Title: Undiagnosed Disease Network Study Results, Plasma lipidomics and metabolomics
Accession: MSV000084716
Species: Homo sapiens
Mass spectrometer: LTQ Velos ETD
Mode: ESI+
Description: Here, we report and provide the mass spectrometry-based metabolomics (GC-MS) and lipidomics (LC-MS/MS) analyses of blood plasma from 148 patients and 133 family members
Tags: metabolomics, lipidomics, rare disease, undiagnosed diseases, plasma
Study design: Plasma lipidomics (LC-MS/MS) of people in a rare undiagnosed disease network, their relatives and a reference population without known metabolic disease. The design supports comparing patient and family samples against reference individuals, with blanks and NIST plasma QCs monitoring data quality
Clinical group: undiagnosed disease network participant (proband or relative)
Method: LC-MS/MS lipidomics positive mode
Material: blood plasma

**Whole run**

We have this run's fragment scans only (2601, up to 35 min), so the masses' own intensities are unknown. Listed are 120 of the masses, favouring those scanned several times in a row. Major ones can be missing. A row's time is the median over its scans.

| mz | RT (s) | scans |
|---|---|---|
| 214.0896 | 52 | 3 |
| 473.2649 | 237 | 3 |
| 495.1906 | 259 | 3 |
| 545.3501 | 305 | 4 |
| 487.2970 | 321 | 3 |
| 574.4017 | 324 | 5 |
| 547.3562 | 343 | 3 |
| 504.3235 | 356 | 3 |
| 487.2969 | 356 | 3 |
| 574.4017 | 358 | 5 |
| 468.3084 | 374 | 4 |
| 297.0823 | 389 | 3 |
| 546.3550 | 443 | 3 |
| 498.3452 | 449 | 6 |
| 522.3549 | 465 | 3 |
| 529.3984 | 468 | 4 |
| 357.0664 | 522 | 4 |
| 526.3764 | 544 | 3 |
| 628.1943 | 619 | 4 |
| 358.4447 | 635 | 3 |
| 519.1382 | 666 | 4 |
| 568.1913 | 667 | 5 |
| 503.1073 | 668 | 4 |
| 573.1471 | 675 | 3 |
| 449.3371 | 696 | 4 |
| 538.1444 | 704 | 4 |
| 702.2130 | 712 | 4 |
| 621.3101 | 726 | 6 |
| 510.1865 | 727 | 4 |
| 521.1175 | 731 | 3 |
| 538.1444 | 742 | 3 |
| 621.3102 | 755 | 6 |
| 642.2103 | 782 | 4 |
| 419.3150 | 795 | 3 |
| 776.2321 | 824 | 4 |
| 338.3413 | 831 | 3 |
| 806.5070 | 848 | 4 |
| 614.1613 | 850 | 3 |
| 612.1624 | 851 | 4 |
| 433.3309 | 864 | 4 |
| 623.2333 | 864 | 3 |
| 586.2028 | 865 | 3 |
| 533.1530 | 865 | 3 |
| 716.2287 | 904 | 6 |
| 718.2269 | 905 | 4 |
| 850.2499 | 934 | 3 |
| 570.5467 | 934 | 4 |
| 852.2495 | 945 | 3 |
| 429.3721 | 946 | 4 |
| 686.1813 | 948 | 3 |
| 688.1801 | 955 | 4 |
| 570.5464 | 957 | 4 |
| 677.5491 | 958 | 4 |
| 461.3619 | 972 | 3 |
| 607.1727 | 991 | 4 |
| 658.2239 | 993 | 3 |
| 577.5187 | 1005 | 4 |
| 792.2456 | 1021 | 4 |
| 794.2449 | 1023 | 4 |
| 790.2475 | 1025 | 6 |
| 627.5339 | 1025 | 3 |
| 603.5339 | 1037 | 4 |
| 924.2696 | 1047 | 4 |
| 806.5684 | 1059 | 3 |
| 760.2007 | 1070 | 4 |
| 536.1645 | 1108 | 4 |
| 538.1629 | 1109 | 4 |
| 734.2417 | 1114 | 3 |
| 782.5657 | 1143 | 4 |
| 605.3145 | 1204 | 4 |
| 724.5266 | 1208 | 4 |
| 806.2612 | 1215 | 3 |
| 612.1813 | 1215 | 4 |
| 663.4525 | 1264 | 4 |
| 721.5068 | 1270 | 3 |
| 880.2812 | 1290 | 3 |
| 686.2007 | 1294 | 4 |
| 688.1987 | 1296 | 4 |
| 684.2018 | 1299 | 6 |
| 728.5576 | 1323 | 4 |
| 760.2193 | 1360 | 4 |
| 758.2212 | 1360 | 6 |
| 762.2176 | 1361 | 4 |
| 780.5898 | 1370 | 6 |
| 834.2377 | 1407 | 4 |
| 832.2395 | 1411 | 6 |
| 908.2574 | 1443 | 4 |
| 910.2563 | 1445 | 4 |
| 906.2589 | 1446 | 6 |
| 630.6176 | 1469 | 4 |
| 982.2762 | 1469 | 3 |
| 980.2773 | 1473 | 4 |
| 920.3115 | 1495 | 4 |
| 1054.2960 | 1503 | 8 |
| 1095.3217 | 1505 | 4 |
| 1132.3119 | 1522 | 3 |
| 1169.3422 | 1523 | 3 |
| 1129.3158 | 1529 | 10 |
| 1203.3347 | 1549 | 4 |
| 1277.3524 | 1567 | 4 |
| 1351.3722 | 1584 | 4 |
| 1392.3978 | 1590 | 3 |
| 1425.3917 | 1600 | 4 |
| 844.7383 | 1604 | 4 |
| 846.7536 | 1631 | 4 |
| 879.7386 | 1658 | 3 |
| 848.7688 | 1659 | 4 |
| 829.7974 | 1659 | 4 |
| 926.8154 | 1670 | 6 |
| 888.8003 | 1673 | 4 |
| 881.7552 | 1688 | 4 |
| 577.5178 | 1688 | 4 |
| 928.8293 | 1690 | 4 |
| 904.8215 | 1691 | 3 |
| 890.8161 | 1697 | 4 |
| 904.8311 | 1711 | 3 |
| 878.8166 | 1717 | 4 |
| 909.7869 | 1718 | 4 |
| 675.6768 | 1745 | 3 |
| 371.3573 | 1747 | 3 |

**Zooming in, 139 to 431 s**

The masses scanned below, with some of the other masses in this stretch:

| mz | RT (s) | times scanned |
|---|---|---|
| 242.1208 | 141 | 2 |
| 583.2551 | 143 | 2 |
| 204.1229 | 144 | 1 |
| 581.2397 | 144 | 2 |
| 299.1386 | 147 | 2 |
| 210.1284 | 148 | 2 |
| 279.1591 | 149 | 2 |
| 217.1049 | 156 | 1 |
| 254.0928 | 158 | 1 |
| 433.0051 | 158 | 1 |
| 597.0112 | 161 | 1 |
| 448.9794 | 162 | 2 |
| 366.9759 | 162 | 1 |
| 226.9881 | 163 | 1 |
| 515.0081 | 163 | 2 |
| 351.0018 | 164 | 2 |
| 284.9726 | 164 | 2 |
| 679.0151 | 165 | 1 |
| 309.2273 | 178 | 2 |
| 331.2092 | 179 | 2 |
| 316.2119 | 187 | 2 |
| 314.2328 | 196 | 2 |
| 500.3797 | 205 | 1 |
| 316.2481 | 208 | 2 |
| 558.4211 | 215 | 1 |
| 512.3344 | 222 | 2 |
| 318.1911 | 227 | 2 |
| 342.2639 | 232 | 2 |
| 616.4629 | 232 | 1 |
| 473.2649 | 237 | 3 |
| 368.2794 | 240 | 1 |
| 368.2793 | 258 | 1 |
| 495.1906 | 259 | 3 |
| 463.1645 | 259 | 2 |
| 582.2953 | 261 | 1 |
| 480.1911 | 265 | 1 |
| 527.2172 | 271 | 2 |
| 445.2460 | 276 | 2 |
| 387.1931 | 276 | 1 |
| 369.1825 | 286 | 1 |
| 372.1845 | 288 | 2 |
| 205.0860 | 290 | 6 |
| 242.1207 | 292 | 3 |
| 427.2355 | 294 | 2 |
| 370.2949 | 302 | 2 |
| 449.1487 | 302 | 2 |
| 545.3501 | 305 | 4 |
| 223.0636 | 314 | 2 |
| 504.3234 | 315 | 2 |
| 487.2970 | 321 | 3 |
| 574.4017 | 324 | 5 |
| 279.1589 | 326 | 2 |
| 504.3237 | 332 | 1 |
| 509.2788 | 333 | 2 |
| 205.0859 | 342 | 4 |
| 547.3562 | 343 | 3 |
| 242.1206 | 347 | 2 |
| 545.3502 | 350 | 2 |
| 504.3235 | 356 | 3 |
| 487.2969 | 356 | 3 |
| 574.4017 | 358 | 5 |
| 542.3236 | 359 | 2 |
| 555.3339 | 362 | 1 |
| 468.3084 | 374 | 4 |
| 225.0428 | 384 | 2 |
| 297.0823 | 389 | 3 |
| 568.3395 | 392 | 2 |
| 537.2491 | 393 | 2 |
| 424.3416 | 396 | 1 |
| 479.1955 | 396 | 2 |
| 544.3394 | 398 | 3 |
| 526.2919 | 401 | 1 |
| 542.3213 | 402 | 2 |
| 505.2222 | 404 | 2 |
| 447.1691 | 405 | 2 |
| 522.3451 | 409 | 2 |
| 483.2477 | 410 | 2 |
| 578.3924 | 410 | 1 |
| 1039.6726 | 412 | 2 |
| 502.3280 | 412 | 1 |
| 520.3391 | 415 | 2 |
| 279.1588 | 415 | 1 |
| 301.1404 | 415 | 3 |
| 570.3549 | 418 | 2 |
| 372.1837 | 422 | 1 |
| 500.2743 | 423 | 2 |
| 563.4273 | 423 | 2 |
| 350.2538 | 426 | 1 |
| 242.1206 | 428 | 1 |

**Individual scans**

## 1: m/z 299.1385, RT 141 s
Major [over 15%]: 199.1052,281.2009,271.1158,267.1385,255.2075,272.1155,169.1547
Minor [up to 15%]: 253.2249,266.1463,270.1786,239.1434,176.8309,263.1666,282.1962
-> Ion formula probably C17H19N2O3+. A better scan would help confirm this. Much of the strong signal is not assigned to this ion.

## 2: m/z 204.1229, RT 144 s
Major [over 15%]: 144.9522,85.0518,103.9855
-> The ion is C9H18NO4+. Much of the strong signal is not assigned to this ion.

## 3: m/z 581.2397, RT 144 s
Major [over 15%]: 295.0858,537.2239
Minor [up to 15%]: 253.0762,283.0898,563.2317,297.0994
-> Ion formula probably C33H33N4O6+. A better scan would help confirm this.
Peak formulas, by exact mass:
  537.2239 C32H31N3O5+•
  295.0858 C20H11N2O+

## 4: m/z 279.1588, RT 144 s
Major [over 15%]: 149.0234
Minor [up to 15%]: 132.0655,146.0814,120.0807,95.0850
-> C16H23O4+; most likely C16H22O4 as [M+H]+. No structure assigned. A better scan would help confirm this.
Peak formulas, by exact mass:
  149.0234 C8H5O3+ loss of C8H18O
Structure candidates for C16H22O4 [M+H]+, most likely first:
  25% Dibutyl phthalate, CCCCOC(=O)c1ccccc1C(=O)OCCCC
  7% Diisobutyl phthalate, CC(C)COC(=O)c1ccccc1C(=O)OCC(C)C
  6% Octyl hydrogen phthalate, CCCCCCCCOC(=O)c1ccccc1C(=O)O
  62% not listed

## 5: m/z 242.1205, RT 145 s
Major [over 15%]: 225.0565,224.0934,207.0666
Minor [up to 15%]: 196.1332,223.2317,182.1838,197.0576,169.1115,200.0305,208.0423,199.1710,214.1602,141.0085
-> Ion formula probably C12H20NO2S+. A better scan would help confirm this. Much of the strong signal is not assigned to this ion.

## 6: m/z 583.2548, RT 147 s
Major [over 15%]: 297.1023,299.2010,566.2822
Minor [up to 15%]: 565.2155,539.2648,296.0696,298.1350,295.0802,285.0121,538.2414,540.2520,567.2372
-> Ion formula probably C33H35N4O6+.
Peak formulas, by exact mass:
  539.2648 C32H35N4O4+ loss of CO2
  299.2010 C20H27O2+
  297.1023 C20H13N2O+

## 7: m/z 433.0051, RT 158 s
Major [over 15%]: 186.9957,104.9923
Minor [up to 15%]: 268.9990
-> Reads as salt cluster ion (C10H15O10Na6+).

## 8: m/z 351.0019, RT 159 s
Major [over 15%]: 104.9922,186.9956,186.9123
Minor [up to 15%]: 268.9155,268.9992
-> Reads as salt cluster ion (C8H12O8Na5+).

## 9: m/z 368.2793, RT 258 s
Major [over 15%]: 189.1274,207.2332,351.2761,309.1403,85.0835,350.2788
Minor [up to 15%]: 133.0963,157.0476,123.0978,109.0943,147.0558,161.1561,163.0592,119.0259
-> The ion is C21H38NO4+.
Peak formulas, by exact mass:
  351.2761 C21H37NO3+•
  189.1274 C13H17O+

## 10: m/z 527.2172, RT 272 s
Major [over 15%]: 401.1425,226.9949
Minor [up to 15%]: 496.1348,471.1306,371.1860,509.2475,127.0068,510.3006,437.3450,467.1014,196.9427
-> Ion formula probably C22H41O10P2+. A better scan would help confirm this.

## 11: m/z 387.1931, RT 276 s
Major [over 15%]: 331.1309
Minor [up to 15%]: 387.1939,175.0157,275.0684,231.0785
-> Ion formula probably C22H23N6O+. May be an in-source fragment.
Peak formulas, by exact mass:
  387.1939 C22H23N6O+ precursor
  331.1309 C18H15N6O+ loss of C4H8

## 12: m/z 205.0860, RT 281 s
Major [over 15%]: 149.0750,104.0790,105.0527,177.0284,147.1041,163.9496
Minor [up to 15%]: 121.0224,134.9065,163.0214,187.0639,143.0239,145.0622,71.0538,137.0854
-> Ion formula probably C12H13O3+. A better scan would help confirm this. Much of the strong signal is not assigned to this ion.

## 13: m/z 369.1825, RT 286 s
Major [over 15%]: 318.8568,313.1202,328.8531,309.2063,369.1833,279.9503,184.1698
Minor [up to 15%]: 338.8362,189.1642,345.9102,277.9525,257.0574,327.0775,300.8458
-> Losses from the precursor: C4H8 to 313.1202. Formula: undetermined. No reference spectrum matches.

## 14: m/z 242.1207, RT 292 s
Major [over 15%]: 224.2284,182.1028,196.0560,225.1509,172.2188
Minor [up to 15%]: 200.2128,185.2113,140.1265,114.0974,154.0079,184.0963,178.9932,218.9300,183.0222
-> Ion formula probably C12H20NO2S+. A better scan would help confirm this. Much of the strong signal is not assigned to this ion.

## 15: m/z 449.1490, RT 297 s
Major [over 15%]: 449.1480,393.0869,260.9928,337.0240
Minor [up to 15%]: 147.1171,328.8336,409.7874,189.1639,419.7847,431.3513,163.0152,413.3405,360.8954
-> Losses from the precursor: C4H8 to 393.0869. By mass alone: 147.1171 C11H15+. Candidate ion formulas, none certain: C20H25N4O6S+ 0.21; C19H31O8P2+ 0.15. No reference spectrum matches.

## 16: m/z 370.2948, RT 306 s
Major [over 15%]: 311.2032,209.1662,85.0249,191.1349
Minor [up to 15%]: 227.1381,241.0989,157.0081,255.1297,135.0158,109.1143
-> Ion formula probably C21H40NO4+. A better scan would help confirm this. Much of the strong signal is not assigned to this ion.

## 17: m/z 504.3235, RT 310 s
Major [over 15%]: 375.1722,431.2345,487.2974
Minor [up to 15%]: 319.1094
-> Ion formula probably C29H47NO4P+.
Peak formulas, by exact mass:
  487.2974 C29H44O4P+ loss of NH3
  431.2345 C25H36O4P+ loss of C4H11N
  375.1722 C21H28O4P+ loss of C8H19N
  319.1094 C17H20O4P+ loss of C12H27N
Structure candidates for C29H43O4P [M+NH4]+, most likely first:
  47% CC(C)(C)c1cc2c(c(C(C)(C)C)c1)OP(=O)(O)Oc1c(cc(C(C)(C)C)cc1C(C)(C)C)C2
  53% not listed

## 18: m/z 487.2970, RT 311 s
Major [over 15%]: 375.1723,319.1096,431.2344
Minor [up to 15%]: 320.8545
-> Tentatively CC(C)(C)c1cc2c(c(C(C)(C)C)c1)OP(=O)(O)Oc1c(cc(C(C)(C)C)cc1C(C)(C)C)C2 (C29H43O4P, [M+H]+).
Peak formulas, by exact mass:
  431.2344 C25H36O4P+ loss of C4H8
  375.1723 C21H28O4P+ loss of C8H16
  319.1096 C17H20O4P+ loss of C12H24
Structure candidates for C29H43O4P [M+H]+, most likely first:
  52% CC(C)(C)c1cc2c(c(C(C)(C)C)c1)OP(=O)(O)Oc1c(cc(C(C)(C)C)cc1C(C)(C)C)C2
  48% not listed

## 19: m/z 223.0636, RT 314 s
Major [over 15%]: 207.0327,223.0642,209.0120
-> Reads as siloxane background ion.

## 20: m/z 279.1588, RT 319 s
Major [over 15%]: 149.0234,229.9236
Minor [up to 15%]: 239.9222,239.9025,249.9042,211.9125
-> C16H23O4+; most likely C16H22O4 as [M+H]+. No structure assigned. A better scan would help confirm this.
Peak formulas, by exact mass:
  149.0234 C8H5O3+ loss of C8H18O
Structure candidates for C16H22O4 [M+H]+, most likely first:
  25% Dibutyl phthalate, CCCCOC(=O)c1ccccc1C(=O)OCCCC
  5% Diisobutyl phthalate, CC(C)COC(=O)c1ccccc1C(=O)OCC(C)C
  4% Octyl hydrogen phthalate, CCCCCCCCOC(=O)c1ccccc1C(=O)O
  66% not listed

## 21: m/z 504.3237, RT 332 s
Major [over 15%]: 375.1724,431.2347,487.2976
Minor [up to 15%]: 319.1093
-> Ion formula probably C29H47NO4P+.
Peak formulas, by exact mass:
  487.2976 C29H44O4P+ loss of NH3
  431.2347 C25H36O4P+ loss of C4H11N
  375.1724 C21H28O4P+ loss of C8H19N
  319.1093 C17H20O4P+ loss of C12H27N
Structure candidates for C29H43O4P [M+NH4]+, most likely first:
  47% CC(C)(C)c1cc2c(c(C(C)(C)C)c1)OP(=O)(O)Oc1c(cc(C(C)(C)C)cc1C(C)(C)C)C2
  53% not listed

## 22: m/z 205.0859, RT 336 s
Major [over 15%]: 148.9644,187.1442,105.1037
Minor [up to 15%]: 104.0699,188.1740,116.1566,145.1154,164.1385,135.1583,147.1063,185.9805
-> Ion formula probably C12H13O3+. A better scan would help confirm this. Much of the strong signal is not assigned to this ion.

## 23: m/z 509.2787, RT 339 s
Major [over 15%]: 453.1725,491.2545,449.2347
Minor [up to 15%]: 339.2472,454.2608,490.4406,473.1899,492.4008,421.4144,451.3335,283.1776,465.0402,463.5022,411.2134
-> Ion formula probably C29H43NaO4P+. This ion alone may not settle the call. Much of the strong signal is not assigned to this ion.

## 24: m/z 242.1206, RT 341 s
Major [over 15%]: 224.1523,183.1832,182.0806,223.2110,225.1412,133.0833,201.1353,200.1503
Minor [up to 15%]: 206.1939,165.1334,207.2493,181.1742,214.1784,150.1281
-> Ion formula probably C12H20NO2S+. A better scan would help confirm this. Much of the strong signal is not assigned to this ion.

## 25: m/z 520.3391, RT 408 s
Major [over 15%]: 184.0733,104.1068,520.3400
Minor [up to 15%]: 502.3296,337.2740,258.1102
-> Level 3: LPC 18:2 | C26H50NO7P | [M+H]+.
Peak formulas, by exact mass:
  520.3400 C26H51NO7P+ precursor
  502.3296 C26H49NO6P+ loss of H2O
  184.0733 C5H15NO4P+
  104.1068 C5H14NO+

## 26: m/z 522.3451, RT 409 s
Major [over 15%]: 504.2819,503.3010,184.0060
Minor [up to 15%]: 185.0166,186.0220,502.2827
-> Ion formula probably C26H51NO7P+. What was isolated is the M+2 isotope of that ion.

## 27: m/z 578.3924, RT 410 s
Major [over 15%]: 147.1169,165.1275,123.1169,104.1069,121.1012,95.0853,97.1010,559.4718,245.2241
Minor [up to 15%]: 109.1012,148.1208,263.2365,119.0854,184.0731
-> By mass alone: 165.1275 C11H17O+, 147.1169 C11H15+, 123.1169 C9H15+, 121.1012 C9H13+, 119.0854 C9H11+, 109.1012 C8H13+, 104.1069 C5H14NO+, 97.1010 C7H13+, 95.0853 C7H11+. Formula: undetermined. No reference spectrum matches.

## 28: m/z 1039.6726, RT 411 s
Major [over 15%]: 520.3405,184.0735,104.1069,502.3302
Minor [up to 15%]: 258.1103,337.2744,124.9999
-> Appears at about the same time as scan 25, and together they fit one molecule, C26H50NO7P, as [M+H]+ there and [2M+H]+ here. That would make the ion C52H101N2O14P2+.
Peak formulas, by exact mass:
  184.0735 C5H15NO4P+
  104.1069 C5H14NO+

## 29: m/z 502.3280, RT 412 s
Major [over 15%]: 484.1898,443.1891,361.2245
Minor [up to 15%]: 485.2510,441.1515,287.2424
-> Ion formula probably C26H49NO6P+. A better scan would help confirm this. Much of the strong signal is not assigned to this ion.

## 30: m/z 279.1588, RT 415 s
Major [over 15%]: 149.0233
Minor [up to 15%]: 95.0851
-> [M+H]+ of C16H22O4; a weak lead is Dibutyl phthalate, CCCCOC(=O)c1ccccc1C(=O)OCCCC or something close to it.
Peak formulas, by exact mass:
  149.0233 C8H5O3+ loss of C8H18O
  95.0851 C7H11+ loss of C9H12O4

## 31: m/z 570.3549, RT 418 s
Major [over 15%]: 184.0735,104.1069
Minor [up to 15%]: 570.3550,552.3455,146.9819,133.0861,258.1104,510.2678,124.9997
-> [M+H]+ of LPC 22:5, C30H52NO7P.
Peak formulas, by exact mass:
  570.3550 C30H53NO7P+ precursor
  552.3455 C30H51NO6P+ loss of H2O
  184.0735 C5H15NO4P+
  104.1069 C5H14NO+

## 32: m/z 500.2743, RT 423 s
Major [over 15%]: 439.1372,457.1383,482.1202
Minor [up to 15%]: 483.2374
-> The ion is C23H44NNaO7P+. A better scan would help confirm this. Much of the strong signal is not assigned to this ion.

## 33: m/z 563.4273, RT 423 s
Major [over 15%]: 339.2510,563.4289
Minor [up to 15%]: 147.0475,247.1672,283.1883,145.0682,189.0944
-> Ion formula probably C32H60NaO6+.
Peak formulas, by exact mass:
  563.4289 C32H60NaO6+ precursor
  339.2510 C18H36NaO4+
  283.1883 C14H28NaO4+
  247.1672 C14H24NaO2+

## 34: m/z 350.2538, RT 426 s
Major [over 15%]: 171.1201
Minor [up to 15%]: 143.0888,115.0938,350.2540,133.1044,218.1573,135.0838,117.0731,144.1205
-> Candidate ion formulas, none certain: C18H40NOS2+ 0.17. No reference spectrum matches.

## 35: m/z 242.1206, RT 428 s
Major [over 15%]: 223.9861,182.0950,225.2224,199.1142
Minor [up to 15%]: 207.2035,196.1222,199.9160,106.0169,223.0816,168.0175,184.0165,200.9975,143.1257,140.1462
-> Ion formula probably C12H20NO2S+. A better scan would help confirm this. Much of the strong signal is not assigned to this ion.

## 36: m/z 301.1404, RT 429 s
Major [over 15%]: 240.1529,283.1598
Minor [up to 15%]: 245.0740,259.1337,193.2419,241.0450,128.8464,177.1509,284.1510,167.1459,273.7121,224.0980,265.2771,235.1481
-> The ion is C16H22NaO4+. This ion alone may not settle the call. Much of the strong signal is not assigned to this ion.

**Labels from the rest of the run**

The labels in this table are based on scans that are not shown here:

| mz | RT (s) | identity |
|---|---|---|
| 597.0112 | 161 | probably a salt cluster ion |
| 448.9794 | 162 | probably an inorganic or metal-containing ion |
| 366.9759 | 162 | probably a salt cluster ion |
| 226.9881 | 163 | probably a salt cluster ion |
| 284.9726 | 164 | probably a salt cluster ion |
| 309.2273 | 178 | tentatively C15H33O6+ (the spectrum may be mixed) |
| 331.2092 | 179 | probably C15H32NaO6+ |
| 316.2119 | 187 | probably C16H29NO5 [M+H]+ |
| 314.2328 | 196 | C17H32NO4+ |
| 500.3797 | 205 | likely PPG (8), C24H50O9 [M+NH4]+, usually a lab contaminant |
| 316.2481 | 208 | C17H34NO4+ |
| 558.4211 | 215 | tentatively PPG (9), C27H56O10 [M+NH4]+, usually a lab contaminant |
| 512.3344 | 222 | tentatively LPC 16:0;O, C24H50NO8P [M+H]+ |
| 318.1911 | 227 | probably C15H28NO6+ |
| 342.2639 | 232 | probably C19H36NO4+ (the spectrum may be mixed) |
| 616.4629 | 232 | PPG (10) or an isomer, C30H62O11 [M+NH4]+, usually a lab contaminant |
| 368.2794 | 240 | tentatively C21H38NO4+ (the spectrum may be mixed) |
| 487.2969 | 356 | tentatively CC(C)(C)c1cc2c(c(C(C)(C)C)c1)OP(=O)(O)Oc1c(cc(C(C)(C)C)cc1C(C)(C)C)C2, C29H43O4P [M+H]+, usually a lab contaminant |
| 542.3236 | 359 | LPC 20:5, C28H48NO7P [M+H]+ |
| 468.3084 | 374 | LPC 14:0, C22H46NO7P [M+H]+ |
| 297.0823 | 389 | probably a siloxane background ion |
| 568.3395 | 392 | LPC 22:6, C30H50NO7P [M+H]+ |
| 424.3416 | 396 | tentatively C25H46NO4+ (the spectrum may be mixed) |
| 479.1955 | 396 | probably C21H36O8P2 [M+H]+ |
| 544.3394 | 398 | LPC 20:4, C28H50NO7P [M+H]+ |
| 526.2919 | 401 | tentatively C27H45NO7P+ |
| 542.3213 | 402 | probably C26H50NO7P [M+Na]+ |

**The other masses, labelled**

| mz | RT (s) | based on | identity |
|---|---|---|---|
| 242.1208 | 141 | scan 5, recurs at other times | tentatively C12H20NO2S+ (the spectrum may be mixed) (perhaps background, or a peak's tail) |
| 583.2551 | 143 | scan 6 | tentatively C33H35N4O6+ |
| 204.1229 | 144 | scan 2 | probably C9H18NO4+ (the spectrum may be mixed) |
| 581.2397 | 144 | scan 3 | tentatively C33H33N4O6+ |
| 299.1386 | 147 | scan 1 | tentatively C17H19N2O3+ (the spectrum may be mixed) |
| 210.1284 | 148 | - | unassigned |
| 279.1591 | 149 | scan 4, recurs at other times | probably C16H22O4 [M+H]+ (perhaps background, or a peak's tail) |
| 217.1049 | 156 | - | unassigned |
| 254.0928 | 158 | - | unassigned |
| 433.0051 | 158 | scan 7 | probably a salt cluster ion |
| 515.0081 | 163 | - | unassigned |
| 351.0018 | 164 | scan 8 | probably a salt cluster ion |
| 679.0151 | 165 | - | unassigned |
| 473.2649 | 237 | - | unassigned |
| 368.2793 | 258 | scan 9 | C21H38NO4+ |
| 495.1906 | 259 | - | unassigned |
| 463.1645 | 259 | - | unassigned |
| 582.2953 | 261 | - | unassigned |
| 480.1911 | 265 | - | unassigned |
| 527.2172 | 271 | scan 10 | tentatively C22H41O10P2+ |
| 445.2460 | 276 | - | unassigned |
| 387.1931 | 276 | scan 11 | tentatively C22H23N6O+ |
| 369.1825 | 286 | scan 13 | unassigned |
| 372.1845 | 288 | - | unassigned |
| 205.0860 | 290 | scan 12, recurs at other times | tentatively C12H13O3+ (the spectrum may be mixed) (perhaps background, or a peak's tail) |
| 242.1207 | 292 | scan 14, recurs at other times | tentatively C12H20NO2S+ (the spectrum may be mixed) (perhaps background, or a peak's tail) |
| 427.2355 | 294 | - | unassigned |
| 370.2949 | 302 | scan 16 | tentatively C21H40NO4+ (the spectrum may be mixed) |
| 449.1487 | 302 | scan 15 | unassigned |
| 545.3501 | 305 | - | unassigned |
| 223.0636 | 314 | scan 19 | probably a siloxane background ion |
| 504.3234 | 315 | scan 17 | tentatively C29H47NO4P+ |
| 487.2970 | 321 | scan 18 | tentatively CC(C)(C)c1cc2c(c(C(C)(C)C)c1)OP(=O)(O)Oc1c(cc(C(C)(C)C)cc1C(C)(C)C)C2, C29H43O4P [M+H]+, usually a lab contaminant |
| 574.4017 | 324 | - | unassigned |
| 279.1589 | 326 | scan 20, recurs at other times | probably C16H22O4 [M+H]+ (perhaps background, or a peak's tail) |
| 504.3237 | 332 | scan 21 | tentatively C29H47NO4P+ |
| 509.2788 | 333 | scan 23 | tentatively C29H43NaO4P+ (the spectrum may be mixed) |
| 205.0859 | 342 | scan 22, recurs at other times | tentatively C12H13O3+ (the spectrum may be mixed) (perhaps background, or a peak's tail) |
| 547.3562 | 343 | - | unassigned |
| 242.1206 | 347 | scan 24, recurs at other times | tentatively C12H20NO2S+ (the spectrum may be mixed) (perhaps background, or a peak's tail) |
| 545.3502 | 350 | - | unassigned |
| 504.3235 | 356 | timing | probably [M+NH4]+ of the molecule that gives 487.2969 (C29H43O4P), usually a lab contaminant |
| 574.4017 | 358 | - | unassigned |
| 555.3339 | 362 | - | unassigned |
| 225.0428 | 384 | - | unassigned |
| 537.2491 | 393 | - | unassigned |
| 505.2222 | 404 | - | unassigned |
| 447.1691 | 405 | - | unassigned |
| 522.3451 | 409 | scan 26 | perhaps an isotope peak of C26H51NO7P+ |
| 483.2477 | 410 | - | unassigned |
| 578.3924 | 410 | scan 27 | unassigned |
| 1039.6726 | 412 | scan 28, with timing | probably [2M+H]+ of the molecule that gives 520.3391 (LPC 18:2) |
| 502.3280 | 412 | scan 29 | tentatively C26H49NO6P+ (the spectrum may be mixed) |
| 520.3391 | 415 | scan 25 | LPC 18:2, C26H50NO7P [M+H]+ |
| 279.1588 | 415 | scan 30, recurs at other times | tentatively Dibutyl phthalate or an isomer, C16H22O4 [M+H]+, usually a lab contaminant (perhaps background, or a peak's tail) |
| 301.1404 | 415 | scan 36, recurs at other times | probably C16H22NaO4+ (the spectrum may be mixed) (perhaps background, or a peak's tail) |
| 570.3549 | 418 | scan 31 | LPC 22:5, C30H52NO7P [M+H]+ |
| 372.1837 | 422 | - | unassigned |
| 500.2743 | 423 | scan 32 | probably C23H44NNaO7P+ (the spectrum may be mixed) |
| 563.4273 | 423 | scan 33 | tentatively C32H60NaO6+ |
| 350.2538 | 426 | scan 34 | unassigned |
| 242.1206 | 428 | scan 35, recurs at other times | tentatively C12H20NO2S+ (the spectrum may be mixed) (perhaps background, or a peak's tail) |

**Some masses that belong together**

- At 356 s, 2 masses probably come from one molecule, tentatively CC(C)(C)c1cc2c(c(C(C)(C)C)c1)OP(=O)(O)Oc1c(cc(C(C)(C)C)cc1C(C)(C)C)C2 (C29H43O4P), usually a lab contaminant: 487.2969 [M+H]+ and 504.3235 [M+NH4]+.
- At 415 s, 2 masses probably come from one molecule, LPC 18:2 (C26H50NO7P): 520.3391 [M+H]+ and 1039.6726 [2M+H]+.